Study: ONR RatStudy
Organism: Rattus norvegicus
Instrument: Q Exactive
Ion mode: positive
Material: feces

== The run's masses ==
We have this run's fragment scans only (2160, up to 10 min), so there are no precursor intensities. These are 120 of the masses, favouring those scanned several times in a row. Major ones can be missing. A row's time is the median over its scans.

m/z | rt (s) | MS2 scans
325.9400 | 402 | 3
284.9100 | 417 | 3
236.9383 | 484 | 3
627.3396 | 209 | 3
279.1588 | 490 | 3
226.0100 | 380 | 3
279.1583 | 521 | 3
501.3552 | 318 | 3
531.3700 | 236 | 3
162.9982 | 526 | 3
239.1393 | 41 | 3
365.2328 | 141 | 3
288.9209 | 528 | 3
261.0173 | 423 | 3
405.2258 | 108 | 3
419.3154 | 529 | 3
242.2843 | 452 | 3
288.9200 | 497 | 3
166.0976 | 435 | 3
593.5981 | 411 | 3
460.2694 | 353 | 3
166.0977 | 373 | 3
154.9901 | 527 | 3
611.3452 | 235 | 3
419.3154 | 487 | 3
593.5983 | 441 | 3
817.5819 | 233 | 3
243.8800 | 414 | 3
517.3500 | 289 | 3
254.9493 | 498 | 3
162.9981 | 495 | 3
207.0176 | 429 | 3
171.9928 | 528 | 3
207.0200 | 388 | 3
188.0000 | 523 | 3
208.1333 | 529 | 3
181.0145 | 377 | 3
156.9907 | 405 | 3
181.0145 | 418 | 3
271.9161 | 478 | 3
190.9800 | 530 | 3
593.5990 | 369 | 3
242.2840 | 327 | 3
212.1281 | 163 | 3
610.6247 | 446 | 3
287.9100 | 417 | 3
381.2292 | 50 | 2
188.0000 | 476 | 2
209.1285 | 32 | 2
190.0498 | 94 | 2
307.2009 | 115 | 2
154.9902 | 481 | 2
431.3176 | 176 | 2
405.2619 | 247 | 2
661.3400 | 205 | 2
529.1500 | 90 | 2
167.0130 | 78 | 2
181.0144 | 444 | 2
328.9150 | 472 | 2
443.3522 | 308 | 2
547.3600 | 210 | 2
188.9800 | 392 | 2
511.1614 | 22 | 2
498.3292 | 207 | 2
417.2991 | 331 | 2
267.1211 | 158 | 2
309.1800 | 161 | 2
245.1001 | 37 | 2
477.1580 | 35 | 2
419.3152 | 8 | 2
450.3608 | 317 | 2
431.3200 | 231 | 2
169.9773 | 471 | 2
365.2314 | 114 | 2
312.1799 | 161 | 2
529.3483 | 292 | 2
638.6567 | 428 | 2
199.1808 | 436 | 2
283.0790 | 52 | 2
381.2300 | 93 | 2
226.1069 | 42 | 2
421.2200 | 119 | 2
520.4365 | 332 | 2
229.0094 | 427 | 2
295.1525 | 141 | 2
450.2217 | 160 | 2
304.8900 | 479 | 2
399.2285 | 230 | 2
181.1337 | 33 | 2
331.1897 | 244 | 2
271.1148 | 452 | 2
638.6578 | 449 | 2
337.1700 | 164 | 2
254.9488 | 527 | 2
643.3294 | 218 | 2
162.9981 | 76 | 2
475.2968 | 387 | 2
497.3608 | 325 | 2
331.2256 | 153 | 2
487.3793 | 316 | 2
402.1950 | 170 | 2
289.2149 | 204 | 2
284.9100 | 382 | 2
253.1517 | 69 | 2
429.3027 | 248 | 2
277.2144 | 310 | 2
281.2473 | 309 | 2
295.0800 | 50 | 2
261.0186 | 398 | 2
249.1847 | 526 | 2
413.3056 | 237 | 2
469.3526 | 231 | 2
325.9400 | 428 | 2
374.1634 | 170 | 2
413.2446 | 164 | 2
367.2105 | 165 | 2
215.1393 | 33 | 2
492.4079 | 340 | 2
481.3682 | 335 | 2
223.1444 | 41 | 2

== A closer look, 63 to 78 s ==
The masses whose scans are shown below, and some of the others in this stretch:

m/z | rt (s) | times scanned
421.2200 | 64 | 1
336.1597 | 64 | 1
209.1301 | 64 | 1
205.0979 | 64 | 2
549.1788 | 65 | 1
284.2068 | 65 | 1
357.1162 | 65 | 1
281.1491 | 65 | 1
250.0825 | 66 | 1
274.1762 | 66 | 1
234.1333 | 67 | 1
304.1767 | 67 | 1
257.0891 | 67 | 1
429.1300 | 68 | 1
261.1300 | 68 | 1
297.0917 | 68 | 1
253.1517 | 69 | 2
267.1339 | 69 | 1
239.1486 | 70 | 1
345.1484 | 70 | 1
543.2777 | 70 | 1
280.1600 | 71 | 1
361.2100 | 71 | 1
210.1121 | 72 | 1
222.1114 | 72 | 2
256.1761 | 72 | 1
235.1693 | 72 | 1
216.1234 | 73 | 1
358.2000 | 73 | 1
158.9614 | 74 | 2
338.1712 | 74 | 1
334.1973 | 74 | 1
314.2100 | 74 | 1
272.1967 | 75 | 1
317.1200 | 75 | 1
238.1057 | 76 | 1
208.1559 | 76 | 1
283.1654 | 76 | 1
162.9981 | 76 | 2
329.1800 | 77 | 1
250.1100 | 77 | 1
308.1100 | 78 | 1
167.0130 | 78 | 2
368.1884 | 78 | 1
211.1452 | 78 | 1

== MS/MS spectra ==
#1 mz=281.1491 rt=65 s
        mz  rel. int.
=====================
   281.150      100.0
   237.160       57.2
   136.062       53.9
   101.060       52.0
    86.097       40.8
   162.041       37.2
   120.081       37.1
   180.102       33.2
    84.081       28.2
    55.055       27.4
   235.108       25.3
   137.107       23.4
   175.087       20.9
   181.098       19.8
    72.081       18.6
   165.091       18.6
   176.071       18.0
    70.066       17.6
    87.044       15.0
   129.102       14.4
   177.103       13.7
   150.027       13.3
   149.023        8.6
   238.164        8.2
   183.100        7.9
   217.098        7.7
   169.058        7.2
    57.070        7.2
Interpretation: Tentative composition C14H21N2O4+. This scan alone may not settle the call. Estimated probability 0.72.
Peaks:
- 55.055 C4H7+
- 57.070 C4H9+
- 70.066 C4H8N+
- 72.081 C4H10N+
- 84.081 C5H10N+
- 86.097 C5H12N+
- 87.044 C4H7O2+
- 101.060 C5H9O2+
- 120.081 C8H10N+
- 129.102 C6H13N2O+
- 137.107 C8H13N2+
- 149.023 C8H5O3+
- 165.091 C10H13O2+
- 175.087 C10H11N2O+
- 176.071 C10H10NO2+
- 177.103 C10H13N2O+
- 180.102 C10H14NO2+
- 181.098 C9H13N2O2+
- 217.098 C12H13N2O2+
- 235.108 C12H15N2O3+
- 237.160 C13H21N2O2+
- 281.150 precursor

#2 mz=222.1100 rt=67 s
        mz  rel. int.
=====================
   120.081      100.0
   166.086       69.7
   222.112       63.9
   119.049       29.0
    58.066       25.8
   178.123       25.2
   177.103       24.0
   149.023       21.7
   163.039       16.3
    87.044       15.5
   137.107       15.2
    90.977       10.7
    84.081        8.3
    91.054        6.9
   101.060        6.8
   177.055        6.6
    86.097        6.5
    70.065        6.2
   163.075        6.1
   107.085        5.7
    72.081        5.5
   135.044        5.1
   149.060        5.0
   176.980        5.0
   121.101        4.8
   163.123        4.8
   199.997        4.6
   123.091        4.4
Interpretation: [M+H]+ of C12H15NO3; a weak lead is 3-phenyl-2-(propanoylamino)propanoic acid, CCC(=O)NC(Cc1ccccc1)C(=O)O or something close to it. Estimated probability 0.60. Likely class: Carboxylic acids and derivatives.
Peaks:
- 58.066 C3H8N+
- 70.065 C4H8N+
- 72.081 C4H10N+
- 84.081 C5H10N+
- 86.097 C5H12N+
- 87.044 C4H7O2+
- 91.054 C7H7+
- 101.060 C5H9O2+
- 107.085 C8H11+
- 119.049 C8H7O+
- 120.081 C8H10N+
- 121.101 C9H13+
- 135.044 C8H7O2+
- 149.023 C8H5O3+
- 149.060 C9H9O2+
- 163.039 C9H7O3+
- 163.075 C10H11O2+
- 166.086 C9H12NO2+
- 177.055 C10H9O3+
- 178.123 C11H16NO+
- 222.112 precursor

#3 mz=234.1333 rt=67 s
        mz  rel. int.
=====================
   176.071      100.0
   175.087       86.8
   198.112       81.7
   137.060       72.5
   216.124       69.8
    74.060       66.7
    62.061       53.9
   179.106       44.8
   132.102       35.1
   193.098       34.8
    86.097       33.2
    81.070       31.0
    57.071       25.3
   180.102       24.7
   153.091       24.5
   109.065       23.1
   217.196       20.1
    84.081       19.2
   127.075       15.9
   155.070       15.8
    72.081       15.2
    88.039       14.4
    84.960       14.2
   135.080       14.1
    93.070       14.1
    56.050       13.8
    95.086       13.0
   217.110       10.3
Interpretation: Ion C10H20NO5+, likely [M+H]+ of C10H19NO5; structure open. Estimated probability 0.94.
Peaks:
- 56.050 C3H6N+
- 57.071 C4H9+
- 62.061 C2H8NO+
- 72.081 C4H10N+
- 74.060 C3H8NO+
- 81.070 C6H9+
- 84.081 C5H10N+
- 86.097 C5H12N+
- 88.039 C3H6NO2+
- 93.070 C7H9+
- 95.086 C7H11+
- 109.065 C7H9O+
- 127.075 C7H11O2+
- 132.102 C6H14NO2+
- 135.080 C9H11O+
- 137.060 C8H9O2+
- 153.091 C9H13O2+
- 155.070 C8H11O3+
- 180.102 C10H14NO2+
- 198.112 C10H16NO3+
- 216.124 C10H18NO4+

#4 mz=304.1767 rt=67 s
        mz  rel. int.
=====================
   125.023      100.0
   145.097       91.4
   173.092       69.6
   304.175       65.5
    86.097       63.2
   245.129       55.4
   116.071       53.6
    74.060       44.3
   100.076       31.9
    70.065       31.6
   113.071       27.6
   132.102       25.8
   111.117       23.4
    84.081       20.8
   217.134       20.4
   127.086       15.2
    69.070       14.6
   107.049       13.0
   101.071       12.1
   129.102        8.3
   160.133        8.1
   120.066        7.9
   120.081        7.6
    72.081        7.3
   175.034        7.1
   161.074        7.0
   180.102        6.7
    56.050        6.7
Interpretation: Ion formula C15H22N5O2+; adduct and structure open. Estimated probability 0.98. Likely class: Carboxylic acids and derivatives. This scan alone may not settle the call.
Peaks:
- 56.050 C3H6N+
- 69.070 C5H9+
- 70.065 C4H8N+
- 72.081 C4H10N+
- 74.060 C3H8NO+
- 84.081 C5H10N+
- 86.097 C5H12N+
- 100.076 C5H10NO+
- 101.071 C4H9N2O+
- 107.049 C7H7O+
- 111.117 C8H15+
- 113.071 C5H9N2O+
- 116.071 C5H10NO2+
- 120.081 C8H10N+
- 127.086 C6H11N2O+
- 129.102 C6H13N2O+
- 132.102 C6H14NO2+
- 145.097 C6H13N2O2+
- 160.133 C8H18NO2+
- 180.102 C10H14NO2+
- 217.134 C13H17N2O+
- 245.129 C14H17N2O2+
- 304.175 precursor

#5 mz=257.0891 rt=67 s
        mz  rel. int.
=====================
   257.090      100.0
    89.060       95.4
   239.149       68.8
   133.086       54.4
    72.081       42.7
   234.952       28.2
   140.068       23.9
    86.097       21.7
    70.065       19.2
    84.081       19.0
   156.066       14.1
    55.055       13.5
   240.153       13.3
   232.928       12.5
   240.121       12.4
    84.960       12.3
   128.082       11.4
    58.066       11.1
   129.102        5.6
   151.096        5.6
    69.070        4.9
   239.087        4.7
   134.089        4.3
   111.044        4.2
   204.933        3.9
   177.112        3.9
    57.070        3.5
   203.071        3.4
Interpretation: Low-mass fragments fit 89.060 C4H9O2+, 86.097 C5H12N+, 84.081 C5H10N+, 72.081 C4H10N+, 70.065 C4H8N+, 69.070 C5H9+, 58.066 C3H8N+, 55.055 C4H7+.

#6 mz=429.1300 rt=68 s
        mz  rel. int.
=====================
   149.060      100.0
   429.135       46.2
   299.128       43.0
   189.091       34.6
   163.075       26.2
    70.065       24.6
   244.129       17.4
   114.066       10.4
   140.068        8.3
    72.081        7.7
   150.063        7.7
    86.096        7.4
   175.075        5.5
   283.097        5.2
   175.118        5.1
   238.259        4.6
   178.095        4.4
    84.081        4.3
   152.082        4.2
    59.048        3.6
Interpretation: Low-mass fragments fit 114.066 C4H8N3O+, 86.096 C5H12N+, 72.081 C4H10N+, 70.065 C4H8N+.

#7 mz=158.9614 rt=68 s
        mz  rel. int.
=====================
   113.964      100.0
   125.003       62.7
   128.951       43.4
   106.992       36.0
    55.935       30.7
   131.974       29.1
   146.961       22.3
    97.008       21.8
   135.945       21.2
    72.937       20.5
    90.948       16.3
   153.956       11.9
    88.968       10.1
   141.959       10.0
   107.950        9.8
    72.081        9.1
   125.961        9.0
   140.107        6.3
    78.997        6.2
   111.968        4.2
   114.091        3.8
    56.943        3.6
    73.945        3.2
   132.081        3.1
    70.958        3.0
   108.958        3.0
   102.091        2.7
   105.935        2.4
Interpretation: Likely salt cluster ion. Estimated probability 0.80.

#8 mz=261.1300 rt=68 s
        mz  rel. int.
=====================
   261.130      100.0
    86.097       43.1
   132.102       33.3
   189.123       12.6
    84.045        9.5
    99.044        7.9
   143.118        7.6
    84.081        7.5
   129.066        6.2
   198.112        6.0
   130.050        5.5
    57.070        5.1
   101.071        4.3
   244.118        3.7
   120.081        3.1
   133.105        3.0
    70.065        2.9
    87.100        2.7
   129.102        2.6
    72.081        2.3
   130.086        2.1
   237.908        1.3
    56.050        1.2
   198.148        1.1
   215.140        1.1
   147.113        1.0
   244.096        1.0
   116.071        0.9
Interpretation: Low-mass fragments fit 120.081 C8H10N+, 57.070 C4H9+.

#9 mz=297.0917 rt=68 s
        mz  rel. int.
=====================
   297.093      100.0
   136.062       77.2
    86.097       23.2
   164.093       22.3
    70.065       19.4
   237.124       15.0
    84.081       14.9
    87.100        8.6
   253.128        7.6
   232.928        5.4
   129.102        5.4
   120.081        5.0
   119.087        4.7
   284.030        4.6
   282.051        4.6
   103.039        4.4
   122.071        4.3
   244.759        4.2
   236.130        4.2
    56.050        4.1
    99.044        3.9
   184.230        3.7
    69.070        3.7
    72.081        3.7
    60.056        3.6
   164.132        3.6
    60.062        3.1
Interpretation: Low-mass fragments fit 120.081 C8H10N+, 119.087 C9H11+, 103.039 C4H7O3+, 86.097 C5H12N+, 84.081 C5H10N+, 70.065 C4H8N+, 56.050 C3H6N+.

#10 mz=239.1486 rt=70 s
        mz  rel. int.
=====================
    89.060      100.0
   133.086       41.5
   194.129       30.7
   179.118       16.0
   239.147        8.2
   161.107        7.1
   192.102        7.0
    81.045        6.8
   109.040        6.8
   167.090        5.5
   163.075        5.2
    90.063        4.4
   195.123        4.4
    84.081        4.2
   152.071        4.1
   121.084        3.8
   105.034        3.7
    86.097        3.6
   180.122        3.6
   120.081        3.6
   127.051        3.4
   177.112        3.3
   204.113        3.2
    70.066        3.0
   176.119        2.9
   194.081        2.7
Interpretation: [M+H]+ of C10H22O6, probably pentaethylene glycol, OCCOCCOCCOCCOCCO. Estimated probability 0.72.
Peaks:
- 89.060 C4H9O2+ (*CCOCCO)
- 133.086 C6H13O3+ (*CCOCCOCCO)
- 195.123 C8H19O5+
- 239.147 precursor
Structure candidates for C10H22O6 [M+H]+, most likely first:
- pentaethylene glycol, OCCOCCOCCOCCOCCO (0.72)
- none of these (0.28)

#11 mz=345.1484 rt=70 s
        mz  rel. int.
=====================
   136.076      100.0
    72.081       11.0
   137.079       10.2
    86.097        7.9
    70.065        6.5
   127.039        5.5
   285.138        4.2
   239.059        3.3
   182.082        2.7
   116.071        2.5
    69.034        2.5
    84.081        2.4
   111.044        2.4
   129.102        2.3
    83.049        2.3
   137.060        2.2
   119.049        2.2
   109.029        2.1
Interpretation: Low-mass fragments fit 86.097 C5H12N+, 72.081 C4H10N+, 70.065 C4H8N+.

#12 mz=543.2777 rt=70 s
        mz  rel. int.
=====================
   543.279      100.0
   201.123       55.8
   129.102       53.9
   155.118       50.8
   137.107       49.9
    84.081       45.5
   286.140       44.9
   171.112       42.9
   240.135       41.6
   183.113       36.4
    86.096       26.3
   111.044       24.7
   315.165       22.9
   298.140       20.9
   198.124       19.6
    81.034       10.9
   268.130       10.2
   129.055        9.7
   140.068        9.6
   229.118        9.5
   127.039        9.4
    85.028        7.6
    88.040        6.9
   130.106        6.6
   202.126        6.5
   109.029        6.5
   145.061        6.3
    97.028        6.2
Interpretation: Low-mass fragments fit 145.061 C5H9N2O3+, 137.107 C8H13N2+, 109.029 C6H5O2+, 88.040 C3H6NO2+, 86.096 C5H12N+, 85.028 C4H5O2+, 84.081 C5H10N+, 81.034 C5H5O+.

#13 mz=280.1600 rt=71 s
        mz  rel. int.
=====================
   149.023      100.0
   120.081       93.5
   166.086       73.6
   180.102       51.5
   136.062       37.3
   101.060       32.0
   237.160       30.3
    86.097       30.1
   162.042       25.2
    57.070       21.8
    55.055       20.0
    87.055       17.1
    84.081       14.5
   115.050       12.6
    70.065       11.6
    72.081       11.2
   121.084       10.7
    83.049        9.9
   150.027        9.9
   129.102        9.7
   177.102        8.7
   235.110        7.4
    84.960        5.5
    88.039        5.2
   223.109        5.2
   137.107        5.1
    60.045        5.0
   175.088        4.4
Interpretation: Low-mass fragments fit 137.107 C8H13N2+, 115.050 C4H7N2O2+, 87.055 C3H7N2O+, 72.081 C4H10N+, 70.065 C4H8N+, 57.070 C4H9+, 55.055 C4H7+.

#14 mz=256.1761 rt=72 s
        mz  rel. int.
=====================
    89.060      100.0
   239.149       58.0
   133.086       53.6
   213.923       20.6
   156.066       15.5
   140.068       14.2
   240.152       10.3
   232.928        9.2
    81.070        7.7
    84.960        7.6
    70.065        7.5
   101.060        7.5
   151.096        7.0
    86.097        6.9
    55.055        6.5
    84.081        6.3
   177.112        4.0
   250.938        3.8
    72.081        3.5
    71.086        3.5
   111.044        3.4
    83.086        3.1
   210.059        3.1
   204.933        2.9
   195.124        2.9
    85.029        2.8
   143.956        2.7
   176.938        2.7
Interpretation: Comes out with scan 10, and the two masses fit one molecule, C10H22O6, as [M+H]+ there and [M+NH4]+ here. [M+NH4]+ of C10H22O6, probably pentaethylene glycol, OCCOCCOCCOCCOCCO. Estimated probability 0.84. Likely class: Organooxygen compounds.
Peaks:
- 55.055 C4H7+
- 81.070 C6H9+
- 89.060 C4H9O2+ (*CCOCCO)
- 101.060 C5H9O2+
- 133.086 C6H13O3+ (*CCOCCOCCO)
- 151.096 C6H15O4+ (*OCCOCCOCCO)
- 239.149 C10H23O6+
Structure candidates for C10H22O6 [M+NH4]+, most likely first:
- pentaethylene glycol, OCCOCCOCCOCCOCCO (0.84)
- none of these (0.16)

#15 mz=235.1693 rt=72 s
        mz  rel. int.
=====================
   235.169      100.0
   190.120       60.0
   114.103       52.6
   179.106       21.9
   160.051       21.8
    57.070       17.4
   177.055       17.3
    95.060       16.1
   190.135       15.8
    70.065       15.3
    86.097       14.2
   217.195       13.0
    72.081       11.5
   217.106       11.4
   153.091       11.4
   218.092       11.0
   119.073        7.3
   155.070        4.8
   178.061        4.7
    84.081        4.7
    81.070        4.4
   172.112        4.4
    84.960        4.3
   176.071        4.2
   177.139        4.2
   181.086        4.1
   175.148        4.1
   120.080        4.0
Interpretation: Neutral losses: C4H8 to 179.106. Low-mass fragments fit 86.097 C5H12N+, 84.081 C5H10N+, 81.070 C6H9+, 72.081 C4H10N+, 70.065 C4H8N+, 57.070 C4H9+.

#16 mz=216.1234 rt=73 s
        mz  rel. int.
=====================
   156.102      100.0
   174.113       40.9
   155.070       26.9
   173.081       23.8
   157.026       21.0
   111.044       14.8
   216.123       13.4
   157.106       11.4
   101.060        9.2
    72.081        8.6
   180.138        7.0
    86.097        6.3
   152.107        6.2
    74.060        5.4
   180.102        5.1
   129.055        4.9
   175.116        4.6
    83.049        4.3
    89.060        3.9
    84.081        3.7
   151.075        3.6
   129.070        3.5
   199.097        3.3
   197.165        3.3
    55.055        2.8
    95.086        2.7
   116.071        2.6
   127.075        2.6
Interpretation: Ion C10H18NO4+, likely [M+H]+ of C10H17NO4; structure open. Estimated probability 0.87.
Peaks:
- 72.081 C4H10N+
- 74.060 C3H8NO+
- 83.049 C5H7O+
- 86.097 C5H12N+
- 101.060 C5H9O2+
- 111.044 C6H7O2+
- 129.055 C6H9O3+
- 152.107 C9H14NO+
- 155.070 C8H11O3+
- 156.102 C8H14NO2+
- 173.081 C8H13O4+
- 174.113 C8H16NO3+
- 180.102 C10H14NO2+
- 216.123 precursor

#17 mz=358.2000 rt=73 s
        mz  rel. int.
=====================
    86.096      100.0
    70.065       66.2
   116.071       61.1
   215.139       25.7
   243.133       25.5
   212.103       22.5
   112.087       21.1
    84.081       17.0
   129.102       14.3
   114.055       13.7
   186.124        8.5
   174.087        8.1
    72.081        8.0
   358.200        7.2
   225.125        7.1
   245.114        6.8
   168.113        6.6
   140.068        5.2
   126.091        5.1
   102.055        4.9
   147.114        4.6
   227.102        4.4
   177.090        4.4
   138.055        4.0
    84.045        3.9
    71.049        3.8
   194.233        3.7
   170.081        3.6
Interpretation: Low-mass fragments fit 116.071 C5H10NO2+, 114.055 C5H8NO2+, 86.096 C5H12N+, 84.081 C5H10N+, 72.081 C4H10N+, 70.065 C4H8N+.

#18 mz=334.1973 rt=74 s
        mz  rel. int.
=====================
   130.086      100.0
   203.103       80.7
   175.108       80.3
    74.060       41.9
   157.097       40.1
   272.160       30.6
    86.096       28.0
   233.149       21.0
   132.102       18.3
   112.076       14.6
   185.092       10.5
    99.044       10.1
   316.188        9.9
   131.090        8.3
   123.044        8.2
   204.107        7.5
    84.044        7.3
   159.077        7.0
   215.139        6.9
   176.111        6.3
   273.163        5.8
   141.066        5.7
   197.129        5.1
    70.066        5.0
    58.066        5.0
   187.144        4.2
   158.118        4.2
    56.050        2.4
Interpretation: [M+H]+ of C14H27N3O6; a weak lead is Thr-Thr-Leu, CC(C)CC(NC(=O)C(NC(=O)C(N)C(C)O)C(C)O)C(=O)O or something close to it. Estimated probability 0.51. Likely class: Polypeptides.
Peaks:
- 58.066 C3H8N+
- 70.066 C4H8N+
- 74.060 C3H8NO+
- 84.044 C4H6NO+
- 86.096 C5H12N+
- 99.044 C5H7O2+
- 112.076 C6H10NO+
- 123.044 C7H7O2+
- 130.086 C6H12NO2+
- 132.102 C6H14NO2+
- 141.066 C6H9N2O2+
- 157.097 C7H13N2O2+
- 158.118 C8H16NO2+
- 159.077 C6H11N2O3+
- 175.108 C7H15N2O3+
- 185.092 C8H13N2O3+
- 187.144 C9H19N2O2+
- 197.129 C10H17N2O2+
- 203.103 C8H15N2O4+
- 215.139 C10H19N2O3+
- 233.149 C10H21N2O4+
- 272.160 C12H22N3O4+
- 316.188 C14H26N3O5+
Structure candidates for C14H27N3O6 [M+H]+, most likely first:
- Thr-Thr-Leu, CC(C)CC(NC(=O)C(NC(=O)C(N)C(C)O)C(C)O)C(=O)O (0.15)
- Thr-Thr-Ile, CCC(C)C(NC(=O)C(NC(=O)C(N)C(C)O)C(C)O)C(=O)O (0.11)
- none of these (0.74)

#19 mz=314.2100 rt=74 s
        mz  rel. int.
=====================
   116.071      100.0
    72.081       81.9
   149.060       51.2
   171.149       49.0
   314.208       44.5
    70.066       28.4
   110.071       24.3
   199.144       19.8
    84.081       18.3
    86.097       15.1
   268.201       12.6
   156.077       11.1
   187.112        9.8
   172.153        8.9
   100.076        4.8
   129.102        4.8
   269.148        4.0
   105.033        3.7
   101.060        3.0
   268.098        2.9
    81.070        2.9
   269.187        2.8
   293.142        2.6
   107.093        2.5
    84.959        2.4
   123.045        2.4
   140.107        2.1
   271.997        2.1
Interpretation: Ion C15H28N3O4+, likely [M+H]+ of C15H27N3O4; structure open. Estimated probability 0.77.
Peaks:
- 70.066 C4H8N+
- 72.081 C4H10N+
- 84.081 C5H10N+
- 86.097 C5H12N+
- 100.076 C5H10NO+
- 110.071 C5H8N3+
- 116.071 C5H10NO2+
- 129.102 C6H13N2O+
- 149.060 C9H9O2+
- 156.077 C6H10N3O2+
- 171.149 C9H19N2O+
- 187.112 C13H15O+
- 199.144 C10H19N2O2+
- 268.201 C14H26N3O2+
- 269.148 C13H21N2O4+
- 314.208 precursor

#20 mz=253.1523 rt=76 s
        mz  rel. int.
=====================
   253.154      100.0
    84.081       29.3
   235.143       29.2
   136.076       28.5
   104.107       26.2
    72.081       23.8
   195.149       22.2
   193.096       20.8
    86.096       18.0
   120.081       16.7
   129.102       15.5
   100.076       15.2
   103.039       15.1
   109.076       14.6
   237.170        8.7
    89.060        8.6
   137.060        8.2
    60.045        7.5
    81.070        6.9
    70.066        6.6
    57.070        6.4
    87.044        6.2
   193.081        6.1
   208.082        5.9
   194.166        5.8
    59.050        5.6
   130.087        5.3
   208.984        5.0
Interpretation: Tentative composition C13H21N2O3+. Estimated probability 0.72.
Peaks:
- 57.070 C4H9+
- 59.050 C3H7O+
- 60.045 C2H6NO+
- 70.066 C4H8N+
- 72.081 C4H10N+
- 81.070 C6H9+
- 84.081 C5H10N+
- 86.096 C5H12N+
- 87.044 C4H7O2+
- 100.076 C5H10NO+
- 103.039 C4H7O3+
- 104.107 C5H14NO+
- 109.076 C6H9N2+
- 120.081 C8H10N+
- 129.102 C6H13N2O+
- 130.087 C6H12NO2+
- 136.076 C8H10NO+
- 137.060 C8H9O2+
- 195.149 C11H19N2O+
- 235.143 C13H19N2O2+
- 253.154 precursor

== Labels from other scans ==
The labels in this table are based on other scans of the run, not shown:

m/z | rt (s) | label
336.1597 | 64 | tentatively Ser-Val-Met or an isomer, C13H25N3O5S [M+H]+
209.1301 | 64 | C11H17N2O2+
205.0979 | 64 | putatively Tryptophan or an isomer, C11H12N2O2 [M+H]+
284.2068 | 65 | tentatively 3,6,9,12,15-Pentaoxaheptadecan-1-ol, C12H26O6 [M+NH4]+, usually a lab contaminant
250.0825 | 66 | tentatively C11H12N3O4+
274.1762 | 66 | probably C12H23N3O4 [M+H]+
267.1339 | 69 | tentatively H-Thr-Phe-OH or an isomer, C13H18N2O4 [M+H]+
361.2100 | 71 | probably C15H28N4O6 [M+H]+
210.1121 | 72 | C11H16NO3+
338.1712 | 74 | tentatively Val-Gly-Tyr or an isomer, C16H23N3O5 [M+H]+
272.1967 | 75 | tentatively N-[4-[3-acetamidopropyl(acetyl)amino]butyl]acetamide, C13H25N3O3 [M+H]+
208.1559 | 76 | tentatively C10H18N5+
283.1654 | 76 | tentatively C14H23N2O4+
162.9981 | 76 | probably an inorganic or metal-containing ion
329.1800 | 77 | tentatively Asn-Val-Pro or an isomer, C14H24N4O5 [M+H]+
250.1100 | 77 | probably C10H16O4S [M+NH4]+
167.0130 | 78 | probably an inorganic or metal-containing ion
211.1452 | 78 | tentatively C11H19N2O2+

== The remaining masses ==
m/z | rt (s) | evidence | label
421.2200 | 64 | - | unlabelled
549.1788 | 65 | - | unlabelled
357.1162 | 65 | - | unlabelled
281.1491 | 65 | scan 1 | tentatively C14H21N2O4+
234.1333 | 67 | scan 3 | probably C10H19NO5 [M+H]+
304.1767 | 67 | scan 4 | probably C15H22N5O2+
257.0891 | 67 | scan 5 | unlabelled
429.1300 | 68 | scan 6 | unlabelled
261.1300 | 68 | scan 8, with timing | probably [M+Na]+ of the molecule that gives 239.1486 (likely pentaethylene glycol), usually a lab contaminant
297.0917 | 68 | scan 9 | unlabelled
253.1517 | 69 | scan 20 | tentatively C13H21N2O3+
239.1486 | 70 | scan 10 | likely pentaethylene glycol, C10H22O6 [M+H]+, usually a lab contaminant
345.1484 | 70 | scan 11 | unlabelled
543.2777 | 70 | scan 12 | unlabelled
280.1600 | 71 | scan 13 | unlabelled
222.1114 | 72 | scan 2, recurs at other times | tentatively 3-phenyl-2-(propanoylamino)propanoic acid or an isomer, C12H15NO3 [M+H]+ (perhaps background, or a peak's tail)
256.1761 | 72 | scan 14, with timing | probably [M+NH4]+ of the molecule that gives 239.1486 (likely pentaethylene glycol), usually a lab contaminant
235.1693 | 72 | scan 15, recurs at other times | unlabelled (perhaps background, or a peak's tail)
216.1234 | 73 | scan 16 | probably C10H17NO4 [M+H]+
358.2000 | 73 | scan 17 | unlabelled
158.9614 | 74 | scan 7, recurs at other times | probably a salt cluster ion (perhaps background, or a peak's tail)
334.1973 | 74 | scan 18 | tentatively Thr-Thr-Leu or an isomer, C14H27N3O6 [M+H]+
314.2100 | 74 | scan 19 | probably C15H27N3O4 [M+H]+
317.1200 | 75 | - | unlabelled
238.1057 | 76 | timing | probably [M+Na]+ of the molecule that gives 216.1234 (C10H17NO4)
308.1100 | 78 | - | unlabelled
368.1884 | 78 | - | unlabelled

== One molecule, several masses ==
- At 70 s, 3 masses probably come from one molecule, likely pentaethylene glycol (C10H22O6), usually a lab contaminant: 239.1486 [M+H]+, 261.1300 [M+Na]+ and 256.1761 [M+NH4]+.
- At 73 s, 2 masses probably come from one molecule, C10H17NO4: 216.1234 [M+H]+ and 238.1057 [M+Na]+.